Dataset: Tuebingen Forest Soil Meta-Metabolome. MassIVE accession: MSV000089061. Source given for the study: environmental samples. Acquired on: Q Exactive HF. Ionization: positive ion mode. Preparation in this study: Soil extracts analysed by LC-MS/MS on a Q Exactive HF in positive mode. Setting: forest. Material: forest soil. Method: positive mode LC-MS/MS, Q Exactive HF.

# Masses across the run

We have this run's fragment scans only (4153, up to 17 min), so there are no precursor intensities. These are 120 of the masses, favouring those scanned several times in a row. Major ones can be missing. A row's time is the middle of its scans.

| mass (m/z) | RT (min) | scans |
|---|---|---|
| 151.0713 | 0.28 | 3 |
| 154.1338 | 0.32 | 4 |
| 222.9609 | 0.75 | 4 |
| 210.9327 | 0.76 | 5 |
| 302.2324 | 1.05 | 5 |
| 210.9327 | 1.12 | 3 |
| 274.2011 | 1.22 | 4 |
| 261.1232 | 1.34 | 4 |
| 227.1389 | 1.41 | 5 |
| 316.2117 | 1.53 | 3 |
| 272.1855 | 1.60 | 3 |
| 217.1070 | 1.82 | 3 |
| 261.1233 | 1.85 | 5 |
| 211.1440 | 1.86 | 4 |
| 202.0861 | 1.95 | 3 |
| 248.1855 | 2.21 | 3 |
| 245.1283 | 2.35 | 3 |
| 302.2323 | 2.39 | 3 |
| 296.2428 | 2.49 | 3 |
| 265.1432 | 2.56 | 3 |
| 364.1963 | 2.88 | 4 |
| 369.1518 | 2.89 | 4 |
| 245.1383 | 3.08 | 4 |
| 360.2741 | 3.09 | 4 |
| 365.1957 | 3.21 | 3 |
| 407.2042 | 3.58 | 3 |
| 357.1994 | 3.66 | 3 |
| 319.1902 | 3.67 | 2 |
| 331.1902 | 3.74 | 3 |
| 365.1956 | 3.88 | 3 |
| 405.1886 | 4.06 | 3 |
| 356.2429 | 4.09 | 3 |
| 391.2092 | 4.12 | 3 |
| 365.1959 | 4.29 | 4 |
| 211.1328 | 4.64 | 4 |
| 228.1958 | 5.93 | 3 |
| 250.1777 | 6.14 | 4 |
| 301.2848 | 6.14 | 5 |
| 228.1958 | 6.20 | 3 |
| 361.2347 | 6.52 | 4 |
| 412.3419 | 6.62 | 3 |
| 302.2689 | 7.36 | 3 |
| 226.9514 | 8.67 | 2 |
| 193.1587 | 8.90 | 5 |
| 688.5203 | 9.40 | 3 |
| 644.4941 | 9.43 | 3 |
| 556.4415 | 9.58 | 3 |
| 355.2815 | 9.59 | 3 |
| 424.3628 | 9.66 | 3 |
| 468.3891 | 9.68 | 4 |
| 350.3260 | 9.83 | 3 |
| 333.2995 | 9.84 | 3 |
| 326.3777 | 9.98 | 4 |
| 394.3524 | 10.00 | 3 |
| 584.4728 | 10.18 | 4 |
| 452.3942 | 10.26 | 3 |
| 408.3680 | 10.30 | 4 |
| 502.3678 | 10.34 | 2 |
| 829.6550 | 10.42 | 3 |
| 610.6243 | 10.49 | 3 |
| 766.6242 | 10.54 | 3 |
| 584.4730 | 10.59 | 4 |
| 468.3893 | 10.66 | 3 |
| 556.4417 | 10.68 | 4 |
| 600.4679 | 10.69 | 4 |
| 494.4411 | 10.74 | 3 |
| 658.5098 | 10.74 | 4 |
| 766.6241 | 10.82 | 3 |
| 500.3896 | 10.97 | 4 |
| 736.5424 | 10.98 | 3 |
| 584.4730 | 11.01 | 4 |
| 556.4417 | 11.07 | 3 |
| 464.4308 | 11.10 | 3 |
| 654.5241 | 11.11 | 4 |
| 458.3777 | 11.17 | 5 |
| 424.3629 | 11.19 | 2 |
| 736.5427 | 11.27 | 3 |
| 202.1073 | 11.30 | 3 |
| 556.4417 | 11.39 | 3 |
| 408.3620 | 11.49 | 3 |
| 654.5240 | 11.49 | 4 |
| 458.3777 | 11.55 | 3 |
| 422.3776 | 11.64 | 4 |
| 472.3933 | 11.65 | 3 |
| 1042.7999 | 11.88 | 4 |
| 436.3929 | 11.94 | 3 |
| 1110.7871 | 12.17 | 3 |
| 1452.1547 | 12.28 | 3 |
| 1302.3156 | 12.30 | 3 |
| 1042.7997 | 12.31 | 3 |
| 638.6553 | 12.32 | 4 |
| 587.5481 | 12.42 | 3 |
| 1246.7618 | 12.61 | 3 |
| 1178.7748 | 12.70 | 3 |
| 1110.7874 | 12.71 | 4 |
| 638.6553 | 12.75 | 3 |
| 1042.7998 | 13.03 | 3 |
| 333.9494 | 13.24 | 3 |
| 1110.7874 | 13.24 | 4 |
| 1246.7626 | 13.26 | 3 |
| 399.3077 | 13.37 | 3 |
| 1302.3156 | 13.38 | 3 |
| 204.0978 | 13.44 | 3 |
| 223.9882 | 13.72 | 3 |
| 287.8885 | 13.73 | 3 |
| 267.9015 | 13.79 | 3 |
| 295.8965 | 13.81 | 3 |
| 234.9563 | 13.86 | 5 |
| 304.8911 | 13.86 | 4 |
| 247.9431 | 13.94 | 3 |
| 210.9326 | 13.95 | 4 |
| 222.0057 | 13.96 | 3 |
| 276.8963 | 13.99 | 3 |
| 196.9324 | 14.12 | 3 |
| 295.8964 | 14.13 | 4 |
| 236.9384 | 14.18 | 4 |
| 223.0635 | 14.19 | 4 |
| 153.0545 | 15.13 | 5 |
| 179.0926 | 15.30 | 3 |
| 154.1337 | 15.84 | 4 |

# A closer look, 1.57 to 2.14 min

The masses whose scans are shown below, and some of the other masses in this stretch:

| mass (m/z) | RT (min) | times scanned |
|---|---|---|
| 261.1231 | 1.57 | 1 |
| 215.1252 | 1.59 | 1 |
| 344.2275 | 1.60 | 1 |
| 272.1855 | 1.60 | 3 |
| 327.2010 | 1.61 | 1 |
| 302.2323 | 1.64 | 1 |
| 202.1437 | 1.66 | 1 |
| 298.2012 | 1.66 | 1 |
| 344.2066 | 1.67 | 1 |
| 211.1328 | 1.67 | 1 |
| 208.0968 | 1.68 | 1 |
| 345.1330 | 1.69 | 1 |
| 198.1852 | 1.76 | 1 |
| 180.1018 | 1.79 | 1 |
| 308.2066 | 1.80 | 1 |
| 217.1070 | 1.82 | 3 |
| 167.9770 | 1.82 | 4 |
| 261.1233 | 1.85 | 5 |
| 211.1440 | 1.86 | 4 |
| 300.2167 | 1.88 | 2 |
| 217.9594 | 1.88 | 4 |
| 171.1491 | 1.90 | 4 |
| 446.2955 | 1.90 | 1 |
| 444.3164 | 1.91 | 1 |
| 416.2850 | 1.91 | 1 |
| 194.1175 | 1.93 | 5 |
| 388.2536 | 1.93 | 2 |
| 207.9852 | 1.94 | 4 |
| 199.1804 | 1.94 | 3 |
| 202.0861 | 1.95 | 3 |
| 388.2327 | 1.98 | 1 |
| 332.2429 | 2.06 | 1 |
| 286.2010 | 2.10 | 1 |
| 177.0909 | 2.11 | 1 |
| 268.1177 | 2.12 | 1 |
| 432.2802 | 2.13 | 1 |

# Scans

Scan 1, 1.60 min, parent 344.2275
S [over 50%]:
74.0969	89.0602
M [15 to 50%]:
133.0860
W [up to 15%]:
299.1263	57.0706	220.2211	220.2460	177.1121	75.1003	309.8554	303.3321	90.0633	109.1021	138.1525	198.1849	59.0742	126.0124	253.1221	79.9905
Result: Ion formula C14H34NO8+; adduct and structure open. (p = 1.00). Likely class: Organooxygen compounds.
Annotated peaks: m/z 177.1121 C8H17O4+; m/z 133.0860 C6H13O3+; m/z 89.0602 C4H9O2+; m/z 57.0706 C4H9+

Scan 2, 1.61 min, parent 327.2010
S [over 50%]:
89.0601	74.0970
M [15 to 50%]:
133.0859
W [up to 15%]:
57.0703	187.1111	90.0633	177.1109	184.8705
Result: [M+H]+ of C14H30O8: heptaethylene glycol, OCCOCCOCCOCCOCCOCCOCCO. (p = 0.95).
Annotated peaks: m/z 133.0859 C6H13O3+ (piece *CCOCCOCCO); m/z 89.0601 C4H9O2+ (piece *CCOCCO); m/z 57.0703 C4H9+
Candidates for C14H30O8 [M+H]+, with the chance of each: heptaethylene glycol, OCCOCCOCCOCCOCCOCCOCCO 0.95; none of these 0.05

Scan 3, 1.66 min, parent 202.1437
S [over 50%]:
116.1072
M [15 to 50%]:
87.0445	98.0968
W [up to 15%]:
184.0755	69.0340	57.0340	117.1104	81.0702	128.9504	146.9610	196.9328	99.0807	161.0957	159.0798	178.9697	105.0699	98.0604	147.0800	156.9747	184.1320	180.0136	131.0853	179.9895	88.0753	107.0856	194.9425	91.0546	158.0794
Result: Ion formula C10H20NO3+; adduct and structure open. (p = 0.96).
Annotated peaks: m/z 131.0853 C10H11+; m/z 116.1072 C6H14NO+; m/z 105.0699 C8H9+; m/z 99.0807 C6H11O+; m/z 98.0968 C6H12N+; m/z 98.0604 C5H8NO+; m/z 87.0445 C4H7O2+; m/z 81.0702 C6H9+; m/z 69.0340 C4H5O+; m/z 57.0340 C3H5O+

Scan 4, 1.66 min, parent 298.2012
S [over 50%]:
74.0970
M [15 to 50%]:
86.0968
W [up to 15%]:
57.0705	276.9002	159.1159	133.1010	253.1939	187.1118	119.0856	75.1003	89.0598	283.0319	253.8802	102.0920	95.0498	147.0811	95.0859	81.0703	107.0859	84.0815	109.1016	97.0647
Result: Ion formula C16H28NO4+; adduct and structure open. (p = 0.99).
Annotated peaks: m/z 187.1118 C13H15O+; m/z 133.1010 C10H13+; m/z 119.0856 C9H11+; m/z 57.0705 C4H9+

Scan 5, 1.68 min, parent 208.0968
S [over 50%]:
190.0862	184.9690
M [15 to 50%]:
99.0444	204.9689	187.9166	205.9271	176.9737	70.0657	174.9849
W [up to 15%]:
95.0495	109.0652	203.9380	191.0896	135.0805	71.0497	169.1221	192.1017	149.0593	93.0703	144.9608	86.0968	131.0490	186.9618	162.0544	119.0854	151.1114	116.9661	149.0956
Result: Ion formula probably C11H14NO3+. Another ion of the same compound would help confirm this. Some main peaks are unassigned, so the spectrum may be mixed.

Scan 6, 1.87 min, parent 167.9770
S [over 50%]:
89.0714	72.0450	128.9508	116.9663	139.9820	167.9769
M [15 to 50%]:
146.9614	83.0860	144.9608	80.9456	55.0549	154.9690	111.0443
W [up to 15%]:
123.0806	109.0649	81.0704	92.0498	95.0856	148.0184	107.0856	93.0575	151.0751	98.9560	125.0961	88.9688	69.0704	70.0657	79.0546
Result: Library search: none. No formula scored well. Losses from the precursor: CO to 139.9820.

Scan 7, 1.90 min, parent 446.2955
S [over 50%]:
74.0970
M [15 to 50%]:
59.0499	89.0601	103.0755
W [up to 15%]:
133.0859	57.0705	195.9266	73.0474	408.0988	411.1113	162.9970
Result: Ion formula C19H44NO10+; adduct and structure open. (p = 0.99).
Annotated peaks: m/z 133.0859 C6H13O3+; m/z 103.0755 C5H11O2+; m/z 89.0601 C4H9O2+; m/z 59.0499 C3H7O+; m/z 57.0705 C4H9+

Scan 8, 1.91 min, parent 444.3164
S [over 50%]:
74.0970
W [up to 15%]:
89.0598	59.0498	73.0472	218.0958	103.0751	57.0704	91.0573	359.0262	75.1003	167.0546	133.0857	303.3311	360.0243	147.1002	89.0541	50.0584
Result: Ion formula probably C20H46NO9+. The call may need more than this one scan. (p = 0.63).
Annotated peaks: m/z 167.0546 C5H11O6+; m/z 133.0857 C6H13O3+; m/z 103.0751 C5H11O2+; m/z 89.0598 C4H9O2+; m/z 59.0498 C3H7O+; m/z 57.0704 C4H9+

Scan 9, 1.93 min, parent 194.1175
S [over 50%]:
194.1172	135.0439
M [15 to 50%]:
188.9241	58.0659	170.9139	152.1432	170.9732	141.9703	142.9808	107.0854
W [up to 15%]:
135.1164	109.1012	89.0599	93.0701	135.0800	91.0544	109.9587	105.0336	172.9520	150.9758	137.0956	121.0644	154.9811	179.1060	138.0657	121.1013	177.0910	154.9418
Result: Likely formula C11H15NO2 ([M+H]+, ion C11H16NO2+). (p = 0.83).
Annotated peaks: m/z 194.1172 C11H16NO2+ precursor; m/z 177.0910 C11H13O2+; m/z 137.0956 C9H13O+; m/z 135.1164 C10H15+; m/z 135.0800 C9H11O+; m/z 135.0439 C8H7O2+; m/z 121.1013 C9H13+; m/z 121.0644 C8H9O+; m/z 109.1012 C8H13+; m/z 107.0854 C8H11+; m/z 105.0336 C7H5O+; m/z 93.0701 C7H9+; m/z 91.0544 C7H7+; m/z 58.0659 C3H8N+
Candidates for C11H15NO2 [M+H]+, with the chance of each: 1,3-Benzodioxolylbutanamine, CCC(N)Cc1ccc2c(c1)OCO2 0.15; none of these 0.85

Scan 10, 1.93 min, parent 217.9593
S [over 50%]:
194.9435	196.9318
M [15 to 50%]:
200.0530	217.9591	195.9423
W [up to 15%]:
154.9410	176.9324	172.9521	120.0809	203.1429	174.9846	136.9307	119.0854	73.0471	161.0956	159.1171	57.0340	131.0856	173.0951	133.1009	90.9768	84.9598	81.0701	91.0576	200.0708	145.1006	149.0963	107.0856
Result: Likely inorganic or metal-containing ion. This scan alone may not settle the call. (p = 0.78)

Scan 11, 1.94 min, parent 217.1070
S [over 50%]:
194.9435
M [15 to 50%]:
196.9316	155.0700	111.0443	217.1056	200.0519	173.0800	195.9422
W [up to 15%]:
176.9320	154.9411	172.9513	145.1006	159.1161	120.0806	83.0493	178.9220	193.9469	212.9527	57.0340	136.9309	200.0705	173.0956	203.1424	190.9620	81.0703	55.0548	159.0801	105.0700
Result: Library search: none. No formula scored well. By mass alone: 111.0443 C6H7O2+, 83.0493 C5H7O+, 81.0703 C6H9+, 57.0340 C3H5O+, 55.0548 C4H7+.

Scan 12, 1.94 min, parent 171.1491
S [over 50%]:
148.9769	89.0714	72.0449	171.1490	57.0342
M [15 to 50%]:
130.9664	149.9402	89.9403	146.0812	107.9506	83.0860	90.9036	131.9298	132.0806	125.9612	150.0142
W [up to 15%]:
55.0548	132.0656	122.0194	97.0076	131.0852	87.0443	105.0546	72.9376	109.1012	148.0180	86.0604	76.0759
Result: Likely formula C9H18N2O ([M+H]+, ion C9H19N2O+). Some main peaks are unassigned, so the spectrum may be mixed.

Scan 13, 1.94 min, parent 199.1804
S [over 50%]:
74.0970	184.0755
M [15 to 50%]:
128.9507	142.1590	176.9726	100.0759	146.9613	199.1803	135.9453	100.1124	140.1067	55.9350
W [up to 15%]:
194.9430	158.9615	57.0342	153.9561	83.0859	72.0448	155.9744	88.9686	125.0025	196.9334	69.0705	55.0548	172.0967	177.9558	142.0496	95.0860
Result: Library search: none. No formula scored well. Losses from the precursor: C3H9N to 140.1067. By mass alone: 142.1590 C9H20N+, 100.1124 C6H14N+, 100.0759 C5H10NO+, 83.0859 C6H11+, 74.0970 C4H12N+, 72.0448 C3H6NO+.

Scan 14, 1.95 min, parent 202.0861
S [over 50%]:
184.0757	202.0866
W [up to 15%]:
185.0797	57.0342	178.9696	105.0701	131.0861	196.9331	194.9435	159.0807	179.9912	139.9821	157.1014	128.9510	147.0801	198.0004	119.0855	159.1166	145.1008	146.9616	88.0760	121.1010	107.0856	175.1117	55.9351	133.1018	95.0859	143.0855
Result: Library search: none. Candidate ion formulas, none certain: C12H12NO2+, score 0.91. Top candidate: [M+H]+ of C12H11NO2. If C12H12NO2+: fragment formulas: 184.0757 C12H10NO+, 159.0807 C11H11O+, 147.0801 C10H11O+, 131.0861 C10H11+, 119.0855 C9H11+, 105.0701 C8H9+, 57.0342 C3H5O+. Losses from the precursor: H2O to 184.0757.

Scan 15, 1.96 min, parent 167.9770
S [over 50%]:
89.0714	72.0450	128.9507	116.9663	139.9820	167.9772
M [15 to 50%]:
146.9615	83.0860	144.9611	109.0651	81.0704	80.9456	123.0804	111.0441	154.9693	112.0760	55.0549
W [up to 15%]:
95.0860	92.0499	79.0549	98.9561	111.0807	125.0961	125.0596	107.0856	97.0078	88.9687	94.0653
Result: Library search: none. No formula scored well. Losses from the precursor: CO to 139.9820.

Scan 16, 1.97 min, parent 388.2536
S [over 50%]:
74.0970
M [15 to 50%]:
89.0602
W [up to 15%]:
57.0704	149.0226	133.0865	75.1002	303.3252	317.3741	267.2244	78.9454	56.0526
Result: Ion formula C16H38NO9+; adduct and structure open. (p = 0.91).
Annotated peaks: m/z 133.0865 C6H13O3+; m/z 89.0602 C4H9O2+; m/z 57.0704 C4H9+

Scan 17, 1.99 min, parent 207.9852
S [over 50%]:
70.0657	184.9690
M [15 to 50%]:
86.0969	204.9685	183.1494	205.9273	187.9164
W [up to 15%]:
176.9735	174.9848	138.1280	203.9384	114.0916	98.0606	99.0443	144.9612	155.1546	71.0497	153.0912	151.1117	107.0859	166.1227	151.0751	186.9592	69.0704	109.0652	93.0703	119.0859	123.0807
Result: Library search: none. No formula scored well.

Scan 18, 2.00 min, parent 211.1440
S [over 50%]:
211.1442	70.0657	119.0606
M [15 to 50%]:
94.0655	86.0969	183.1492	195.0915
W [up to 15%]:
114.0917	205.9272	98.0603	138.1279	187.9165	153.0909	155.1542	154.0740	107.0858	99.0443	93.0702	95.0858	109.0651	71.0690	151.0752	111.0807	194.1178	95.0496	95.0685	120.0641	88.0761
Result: Tentatively Cyclo(proline-leucine), CC(C)CC1NC(=O)C2CCCN2C1=O or a related isomer (C11H18N2O2, [M+H]+). (p = 0.59).
Annotated peaks: m/z 211.1442 C11H19N2O2+ precursor; m/z 183.1492 C10H19N2O+; m/z 155.1542 C9H19N2+; m/z 153.0909 C9H13O2+; m/z 151.0752 C9H11O2+; m/z 138.1279 C9H16N+; m/z 114.0917 C6H12NO+; m/z 111.0807 C7H11O+; m/z 109.0651 C7H9O+; m/z 107.0858 C8H11+; m/z 99.0443 C5H7O2+; m/z 98.0603 C5H8NO+; m/z 95.0858 C7H11+; m/z 94.0655 C6H8N+; m/z 93.0702 C7H9+; m/z 86.0969 C5H12N+; m/z 70.0657 C4H8N+

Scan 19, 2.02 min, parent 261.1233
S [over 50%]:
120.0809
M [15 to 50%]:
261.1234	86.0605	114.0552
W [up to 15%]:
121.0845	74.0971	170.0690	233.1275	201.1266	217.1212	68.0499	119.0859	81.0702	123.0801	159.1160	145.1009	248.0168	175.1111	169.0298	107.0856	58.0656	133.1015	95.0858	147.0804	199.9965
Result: Likely formula C14H16N2O3 ([M+H]+, ion C14H17N2O3+). (p = 0.96).
Annotated peaks: m/z 261.1234 C14H17N2O3+ precursor; m/z 120.0809 C8H10N+; m/z 114.0552 C5H8NO2+; m/z 86.0605 C4H8NO+; m/z 74.0971 C4H12N+

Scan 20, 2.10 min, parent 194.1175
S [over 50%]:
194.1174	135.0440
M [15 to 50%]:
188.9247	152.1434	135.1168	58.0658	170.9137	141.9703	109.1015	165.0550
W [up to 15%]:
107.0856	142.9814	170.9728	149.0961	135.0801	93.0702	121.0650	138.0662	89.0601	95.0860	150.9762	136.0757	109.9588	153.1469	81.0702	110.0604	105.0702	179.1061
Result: Likely formula C11H15NO2 ([M+H]+, ion C11H16NO2+). (p = 0.83).
Annotated peaks: m/z 194.1174 C11H16NO2+ precursor; m/z 149.0961 C10H13O+; m/z 136.0757 C8H10NO+; m/z 135.1168 C10H15+; m/z 135.0801 C9H11O+; m/z 135.0440 C8H7O2+; m/z 121.0650 C8H9O+; m/z 110.0604 C6H8NO+; m/z 109.1015 C8H13+; m/z 107.0856 C8H11+; m/z 105.0702 C8H9+; m/z 95.0860 C7H11+; m/z 93.0702 C7H9+; m/z 81.0702 C6H9+; m/z 58.0658 C3H8N+

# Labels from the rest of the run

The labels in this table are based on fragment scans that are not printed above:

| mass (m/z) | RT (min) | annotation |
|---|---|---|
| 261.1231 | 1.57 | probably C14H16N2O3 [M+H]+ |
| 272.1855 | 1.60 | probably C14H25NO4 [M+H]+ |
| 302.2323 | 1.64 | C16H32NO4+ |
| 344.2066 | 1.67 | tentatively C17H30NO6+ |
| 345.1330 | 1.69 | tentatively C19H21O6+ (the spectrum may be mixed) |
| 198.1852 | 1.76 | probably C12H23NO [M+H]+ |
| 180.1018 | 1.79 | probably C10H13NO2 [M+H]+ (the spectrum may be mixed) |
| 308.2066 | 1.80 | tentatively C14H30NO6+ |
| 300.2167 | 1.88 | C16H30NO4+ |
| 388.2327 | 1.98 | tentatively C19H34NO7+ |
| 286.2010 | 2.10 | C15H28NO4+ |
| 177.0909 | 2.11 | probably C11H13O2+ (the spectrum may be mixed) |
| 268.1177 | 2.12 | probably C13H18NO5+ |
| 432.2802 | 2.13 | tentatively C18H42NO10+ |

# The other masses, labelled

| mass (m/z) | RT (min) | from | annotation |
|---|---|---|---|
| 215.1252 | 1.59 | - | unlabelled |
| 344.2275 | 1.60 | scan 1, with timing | probably [M+NH4]+ of the molecule that gives 327.2010 (heptaethylene glycol), usually a lab contaminant |
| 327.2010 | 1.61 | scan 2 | heptaethylene glycol, C14H30O8 [M+H]+, usually a lab contaminant |
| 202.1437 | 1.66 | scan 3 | C10H20NO3+ |
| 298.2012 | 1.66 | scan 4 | C16H28NO4+ |
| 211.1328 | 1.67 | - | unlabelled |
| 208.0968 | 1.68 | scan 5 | tentatively C11H14NO3+ (the spectrum may be mixed) |
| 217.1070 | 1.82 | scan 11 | unlabelled |
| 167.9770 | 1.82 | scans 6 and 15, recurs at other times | unlabelled (perhaps background, or a peak's tail) |
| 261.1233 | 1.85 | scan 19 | probably C14H16N2O3 [M+H]+ |
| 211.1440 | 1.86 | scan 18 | tentatively Cyclo(proline-leucine) or an isomer, C11H18N2O2 [M+H]+ |
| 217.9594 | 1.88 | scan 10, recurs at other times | probably an inorganic or metal-containing ion (perhaps background, or a peak's tail) |
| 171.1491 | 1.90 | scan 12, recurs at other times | probably C9H18N2O [M+H]+ (the spectrum may be mixed) (perhaps background, or a peak's tail) |
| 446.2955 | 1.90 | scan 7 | C19H44NO10+, in a PEG-type series, so probably a contaminant |
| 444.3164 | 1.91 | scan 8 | tentatively C20H46NO9+ |
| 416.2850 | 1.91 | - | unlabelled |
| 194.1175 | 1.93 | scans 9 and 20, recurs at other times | probably C11H15NO2 [M+H]+ (perhaps background, or a peak's tail) |
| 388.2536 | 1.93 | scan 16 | C16H38NO9+ |
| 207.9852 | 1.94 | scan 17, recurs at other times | unlabelled (perhaps background, or a peak's tail) |
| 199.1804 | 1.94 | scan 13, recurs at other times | unlabelled (perhaps background, or a peak's tail) |
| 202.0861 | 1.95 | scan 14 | unlabelled |
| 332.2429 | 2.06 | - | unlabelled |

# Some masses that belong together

- At 1.61 min, 2 masses probably come from one molecule, heptaethylene glycol (C14H30O8), usually a lab contaminant: 327.2010 [M+H]+ and 344.2275 [M+NH4]+.